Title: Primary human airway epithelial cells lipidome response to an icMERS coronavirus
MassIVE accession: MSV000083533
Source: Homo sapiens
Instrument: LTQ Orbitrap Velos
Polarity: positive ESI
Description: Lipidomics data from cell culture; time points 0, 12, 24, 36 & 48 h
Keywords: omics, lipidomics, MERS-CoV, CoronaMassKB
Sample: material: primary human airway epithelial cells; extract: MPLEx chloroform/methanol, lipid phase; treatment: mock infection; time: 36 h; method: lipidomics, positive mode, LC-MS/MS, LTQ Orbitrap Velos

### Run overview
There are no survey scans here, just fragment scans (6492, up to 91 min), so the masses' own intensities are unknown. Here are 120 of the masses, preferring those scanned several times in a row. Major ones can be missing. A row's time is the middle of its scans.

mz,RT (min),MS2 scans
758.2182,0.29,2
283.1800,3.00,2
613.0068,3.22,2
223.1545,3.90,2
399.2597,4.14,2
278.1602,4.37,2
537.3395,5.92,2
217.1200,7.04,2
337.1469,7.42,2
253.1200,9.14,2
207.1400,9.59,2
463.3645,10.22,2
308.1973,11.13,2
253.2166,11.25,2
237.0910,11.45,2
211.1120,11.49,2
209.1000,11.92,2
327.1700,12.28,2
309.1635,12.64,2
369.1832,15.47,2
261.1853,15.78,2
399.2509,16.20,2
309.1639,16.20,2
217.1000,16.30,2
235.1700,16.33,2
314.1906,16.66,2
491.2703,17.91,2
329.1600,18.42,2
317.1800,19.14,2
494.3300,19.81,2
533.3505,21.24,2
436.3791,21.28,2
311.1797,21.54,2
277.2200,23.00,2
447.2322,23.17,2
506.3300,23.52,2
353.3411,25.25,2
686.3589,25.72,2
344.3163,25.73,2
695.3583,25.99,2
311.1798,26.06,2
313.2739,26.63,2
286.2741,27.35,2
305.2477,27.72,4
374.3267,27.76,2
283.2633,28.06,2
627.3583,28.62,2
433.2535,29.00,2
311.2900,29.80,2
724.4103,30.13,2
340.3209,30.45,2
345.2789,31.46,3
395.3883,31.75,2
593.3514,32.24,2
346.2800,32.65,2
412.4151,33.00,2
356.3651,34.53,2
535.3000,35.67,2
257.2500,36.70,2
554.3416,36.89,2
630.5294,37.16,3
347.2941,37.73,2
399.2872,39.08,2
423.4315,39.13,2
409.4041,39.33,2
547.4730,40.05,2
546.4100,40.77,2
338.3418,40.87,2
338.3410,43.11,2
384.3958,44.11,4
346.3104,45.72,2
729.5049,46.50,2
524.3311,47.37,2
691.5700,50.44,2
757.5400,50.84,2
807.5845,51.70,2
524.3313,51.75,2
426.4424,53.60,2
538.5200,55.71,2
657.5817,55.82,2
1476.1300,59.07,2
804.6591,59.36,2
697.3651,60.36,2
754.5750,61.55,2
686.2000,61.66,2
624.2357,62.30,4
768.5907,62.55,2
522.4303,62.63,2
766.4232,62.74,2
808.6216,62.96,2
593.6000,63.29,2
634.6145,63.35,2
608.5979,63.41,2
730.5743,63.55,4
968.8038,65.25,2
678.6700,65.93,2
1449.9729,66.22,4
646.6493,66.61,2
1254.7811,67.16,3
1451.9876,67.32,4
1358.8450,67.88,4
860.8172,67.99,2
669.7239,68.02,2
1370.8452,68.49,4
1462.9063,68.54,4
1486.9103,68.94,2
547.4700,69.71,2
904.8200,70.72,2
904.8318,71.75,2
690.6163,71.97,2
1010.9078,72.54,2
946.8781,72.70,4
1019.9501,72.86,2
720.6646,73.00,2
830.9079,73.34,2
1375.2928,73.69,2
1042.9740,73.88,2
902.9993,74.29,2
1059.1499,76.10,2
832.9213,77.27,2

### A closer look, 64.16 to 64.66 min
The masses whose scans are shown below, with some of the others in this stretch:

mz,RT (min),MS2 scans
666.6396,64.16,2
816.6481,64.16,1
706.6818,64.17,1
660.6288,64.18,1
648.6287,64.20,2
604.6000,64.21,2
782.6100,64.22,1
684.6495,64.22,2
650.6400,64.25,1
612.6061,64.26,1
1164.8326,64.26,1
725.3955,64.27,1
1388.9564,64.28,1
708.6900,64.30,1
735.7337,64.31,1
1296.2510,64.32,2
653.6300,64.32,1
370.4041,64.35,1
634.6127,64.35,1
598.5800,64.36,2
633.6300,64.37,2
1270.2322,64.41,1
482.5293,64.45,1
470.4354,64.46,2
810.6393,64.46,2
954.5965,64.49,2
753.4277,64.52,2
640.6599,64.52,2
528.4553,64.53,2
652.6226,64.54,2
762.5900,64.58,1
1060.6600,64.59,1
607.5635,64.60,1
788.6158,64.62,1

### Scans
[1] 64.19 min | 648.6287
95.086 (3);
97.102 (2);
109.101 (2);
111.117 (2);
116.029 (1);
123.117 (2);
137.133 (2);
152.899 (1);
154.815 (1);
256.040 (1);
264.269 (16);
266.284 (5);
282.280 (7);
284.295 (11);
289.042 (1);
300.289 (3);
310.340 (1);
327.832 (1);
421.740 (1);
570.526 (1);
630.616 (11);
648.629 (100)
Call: The fragments point to ceramide: Cer 18:1;O2/24:1, C42H81NO3, [M+H]+. Double-bond positions are not determined.
Fragment ions:
- m/z 95.086 C7H11+
- m/z 97.102 C7H13+
- m/z 109.101 C8H13+
- m/z 111.117 C8H15+
- m/z 123.117 C9H15+
- m/z 137.133 C10H17+
- m/z 264.269 C18H34N+
- m/z 266.284 C18H36N+
- m/z 282.280 C18H36NO+
- m/z 284.295 C18H38NO+
- m/z 300.289 C18H38NO2+
- m/z 648.629 precursor

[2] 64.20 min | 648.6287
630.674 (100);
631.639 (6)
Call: The ion is C42H82NO3+. This scan alone may not settle the call. Much of the strong signal is not assigned to this ion.

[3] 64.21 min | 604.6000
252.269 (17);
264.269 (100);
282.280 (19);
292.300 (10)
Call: [M+H-H2O]+ of Cer 18:1;O2/22:0, C40H79NO3 (rule-based lipid annotation).
Fragment ions:
- m/z 252.269 C17H34N+
- m/z 264.269 C18H34N+
- m/z 282.280 C18H36NO+
- m/z 292.300 C20H38N+

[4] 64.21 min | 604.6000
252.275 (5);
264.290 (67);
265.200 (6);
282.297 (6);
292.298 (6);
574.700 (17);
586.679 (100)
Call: The ion is C40H78NO2+. This scan alone may not settle the call. Much of the strong signal is not assigned to this ion.

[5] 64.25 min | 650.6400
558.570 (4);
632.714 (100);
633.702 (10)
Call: Reads as inorganic or metal-containing ion.

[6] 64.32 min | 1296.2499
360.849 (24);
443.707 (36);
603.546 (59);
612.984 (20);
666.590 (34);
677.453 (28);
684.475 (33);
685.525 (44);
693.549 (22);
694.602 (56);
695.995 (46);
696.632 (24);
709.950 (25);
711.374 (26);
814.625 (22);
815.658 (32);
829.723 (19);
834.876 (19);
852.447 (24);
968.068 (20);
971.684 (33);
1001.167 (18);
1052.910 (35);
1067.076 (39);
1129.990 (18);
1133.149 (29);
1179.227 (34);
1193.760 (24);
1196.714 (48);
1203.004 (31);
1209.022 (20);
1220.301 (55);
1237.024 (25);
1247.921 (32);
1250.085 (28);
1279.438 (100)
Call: Ion formula probably C84H163N2O6+. This ion alone may not settle the call. Much of the strong signal is not assigned to this ion.

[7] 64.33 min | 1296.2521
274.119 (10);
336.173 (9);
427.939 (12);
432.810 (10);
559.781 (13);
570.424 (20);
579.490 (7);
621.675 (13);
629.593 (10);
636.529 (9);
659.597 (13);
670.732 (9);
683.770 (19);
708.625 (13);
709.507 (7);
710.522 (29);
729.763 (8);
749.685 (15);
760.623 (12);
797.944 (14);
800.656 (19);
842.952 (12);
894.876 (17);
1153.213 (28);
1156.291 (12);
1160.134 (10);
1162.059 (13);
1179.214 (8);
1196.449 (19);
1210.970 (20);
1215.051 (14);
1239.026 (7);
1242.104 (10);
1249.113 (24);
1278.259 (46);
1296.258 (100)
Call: Ion formula probably C84H163N2O6+. This ion alone may not settle the call. Much of the strong signal is not assigned to this ion.

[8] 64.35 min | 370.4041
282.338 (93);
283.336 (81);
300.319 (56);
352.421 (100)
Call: Ion formula probably C24H52NO+.

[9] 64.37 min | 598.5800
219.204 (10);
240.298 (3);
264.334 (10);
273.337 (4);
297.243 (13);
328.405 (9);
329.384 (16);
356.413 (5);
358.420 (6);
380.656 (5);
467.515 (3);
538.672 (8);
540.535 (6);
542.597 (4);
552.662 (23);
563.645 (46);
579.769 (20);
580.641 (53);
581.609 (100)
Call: Reads as inorganic or metal-containing ion.

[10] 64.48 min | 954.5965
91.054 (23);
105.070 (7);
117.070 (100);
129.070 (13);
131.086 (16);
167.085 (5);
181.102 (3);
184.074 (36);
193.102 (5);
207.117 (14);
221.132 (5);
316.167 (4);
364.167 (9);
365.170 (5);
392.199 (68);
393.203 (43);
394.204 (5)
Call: Small ions: 131.086 C10H11+, 129.070 C10H9+, 117.070 C9H9+, 105.070 C8H9+, 91.054 C7H7+. Commonly read as 91.054 (benzyl or tropylium), though other structures fit. Formula: undetermined. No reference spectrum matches.

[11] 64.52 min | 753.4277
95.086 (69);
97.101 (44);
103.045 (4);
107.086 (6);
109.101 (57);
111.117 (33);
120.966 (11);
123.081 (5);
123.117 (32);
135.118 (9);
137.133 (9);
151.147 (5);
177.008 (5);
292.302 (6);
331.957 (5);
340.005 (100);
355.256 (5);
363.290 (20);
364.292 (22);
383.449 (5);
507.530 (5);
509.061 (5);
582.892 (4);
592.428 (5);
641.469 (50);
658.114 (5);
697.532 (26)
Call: Small ions: 137.133 C10H17+, 123.117 C9H15+, 123.081 C8H11O+, 111.117 C8H15+, 109.101 C8H13+, 107.086 C8H11+, 97.101 C7H13+, 95.086 C7H11+. Formula: undetermined. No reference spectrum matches.

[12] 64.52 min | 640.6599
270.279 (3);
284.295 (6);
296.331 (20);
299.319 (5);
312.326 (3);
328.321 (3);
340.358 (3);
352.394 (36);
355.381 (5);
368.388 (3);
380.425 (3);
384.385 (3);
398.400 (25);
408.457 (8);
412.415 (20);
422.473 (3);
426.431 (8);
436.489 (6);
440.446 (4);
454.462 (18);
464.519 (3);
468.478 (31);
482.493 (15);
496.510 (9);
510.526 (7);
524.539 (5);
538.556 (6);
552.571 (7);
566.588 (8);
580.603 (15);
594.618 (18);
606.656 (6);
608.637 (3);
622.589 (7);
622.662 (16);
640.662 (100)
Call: Ion formula probably C41H86NO3+.
Fragment ions:
- m/z 270.279 C17H36NO+
- m/z 284.295 C18H38NO+
- m/z 296.331 C20H42N+
- m/z 312.326 C20H42NO+
- m/z 328.321 C20H42NO2+
- m/z 340.358 C22H46NO+
- m/z 352.394 C24H50N+
- m/z 368.388 C24H50NO+
- m/z 380.425 C26H54N+
- m/z 384.385 C24H50NO2+
- m/z 398.400 C25H52NO2+
- m/z 408.457 C28H58N+
- m/z 412.415 C26H54NO2+
- m/z 422.473 C29H60N+
- m/z 426.431 C27H56NO2+
- m/z 436.489 C30H62N+
- m/z 440.446 C28H58NO2+
- m/z 454.462 C29H60NO2+
- m/z 464.519 C32H66N+
- m/z 468.478 C30H62NO2+
- m/z 482.493 C31H64NO2+
- m/z 496.510 C32H66NO2+
- m/z 510.526 C33H68NO2+
- m/z 524.539 C34H70NO2+
- m/z 538.556 C35H72NO2+
- m/z 552.571 C36H74NO2+
- m/z 566.588 C37H76NO2+
- m/z 580.603 C38H78NO2+
- m/z 594.618 C39H80NO2+
- m/z 608.637 C40H82NO2+
- m/z 640.662 precursor

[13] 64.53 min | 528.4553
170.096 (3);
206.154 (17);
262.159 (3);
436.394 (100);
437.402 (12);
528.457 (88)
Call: Candidate ion formulas, none certain: C38H58N+, score 0.30. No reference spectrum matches.

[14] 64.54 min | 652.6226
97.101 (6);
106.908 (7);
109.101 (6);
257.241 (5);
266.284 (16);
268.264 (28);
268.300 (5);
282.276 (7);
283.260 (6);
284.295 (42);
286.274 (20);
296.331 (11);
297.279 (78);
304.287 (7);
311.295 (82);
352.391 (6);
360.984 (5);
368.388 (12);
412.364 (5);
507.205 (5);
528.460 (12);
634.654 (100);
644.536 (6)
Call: Ion formula probably C41H82NO4+.
Fragment ions:
- m/z 97.101 C7H13+
- m/z 109.101 C8H13+
- m/z 266.284 C18H36N+
- m/z 268.264 C17H34NO+
- m/z 268.300 C18H38N+
- m/z 284.295 C18H38NO+
- m/z 286.274 C17H36NO2+
- m/z 296.331 C20H42N+
- m/z 297.279 C19H37O2+
- m/z 311.295 C20H39O2+
- m/z 368.388 C24H50NO+

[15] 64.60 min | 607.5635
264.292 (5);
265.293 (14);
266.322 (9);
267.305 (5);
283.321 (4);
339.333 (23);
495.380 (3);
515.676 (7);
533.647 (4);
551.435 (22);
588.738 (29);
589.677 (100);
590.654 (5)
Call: Ion formula probably C39H75O4+. This scan alone may not settle the call.

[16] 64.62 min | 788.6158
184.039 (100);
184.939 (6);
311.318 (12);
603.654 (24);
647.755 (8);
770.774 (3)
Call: Tentatively the lipid PC 36:1 (C44H86NO8P, [M+H]+). This scan alone may not settle the call.
Fragment ions:
- m/z 184.039 C11H6NO2+

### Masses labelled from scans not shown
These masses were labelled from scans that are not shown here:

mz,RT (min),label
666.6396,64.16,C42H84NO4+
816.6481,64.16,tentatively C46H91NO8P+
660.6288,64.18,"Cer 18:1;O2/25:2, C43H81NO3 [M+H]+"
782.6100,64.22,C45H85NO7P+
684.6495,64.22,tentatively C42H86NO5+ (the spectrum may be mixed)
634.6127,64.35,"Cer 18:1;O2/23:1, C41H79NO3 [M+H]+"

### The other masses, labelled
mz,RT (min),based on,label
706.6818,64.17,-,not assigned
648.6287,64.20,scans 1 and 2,"Cer 18:1;O2/24:1, C42H81NO3 [M+H]+"
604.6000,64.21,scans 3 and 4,"Cer 18:1;O2/22:0, C40H79NO3 [M+H-H2O]+"
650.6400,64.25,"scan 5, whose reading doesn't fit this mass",not assigned
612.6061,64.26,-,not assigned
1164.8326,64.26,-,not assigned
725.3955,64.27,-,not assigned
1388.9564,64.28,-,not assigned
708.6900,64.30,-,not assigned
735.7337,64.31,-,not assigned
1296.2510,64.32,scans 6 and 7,tentatively C84H163N2O6+ (the spectrum may be mixed)
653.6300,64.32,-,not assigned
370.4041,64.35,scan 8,tentatively C24H52NO+
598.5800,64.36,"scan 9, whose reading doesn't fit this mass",not assigned
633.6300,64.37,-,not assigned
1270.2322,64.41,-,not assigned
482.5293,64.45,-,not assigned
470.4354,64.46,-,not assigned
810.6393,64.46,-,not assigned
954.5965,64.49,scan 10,not assigned
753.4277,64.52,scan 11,not assigned
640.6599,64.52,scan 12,tentatively C41H86NO3+
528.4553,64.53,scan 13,not assigned
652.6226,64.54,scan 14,tentatively C41H82NO4+
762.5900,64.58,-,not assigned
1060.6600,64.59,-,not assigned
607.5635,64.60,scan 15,tentatively C39H75O4+
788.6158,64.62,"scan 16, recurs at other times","tentatively PC 36:1, C44H86NO8P [M+H]+ (perhaps background, or a peak's tail)"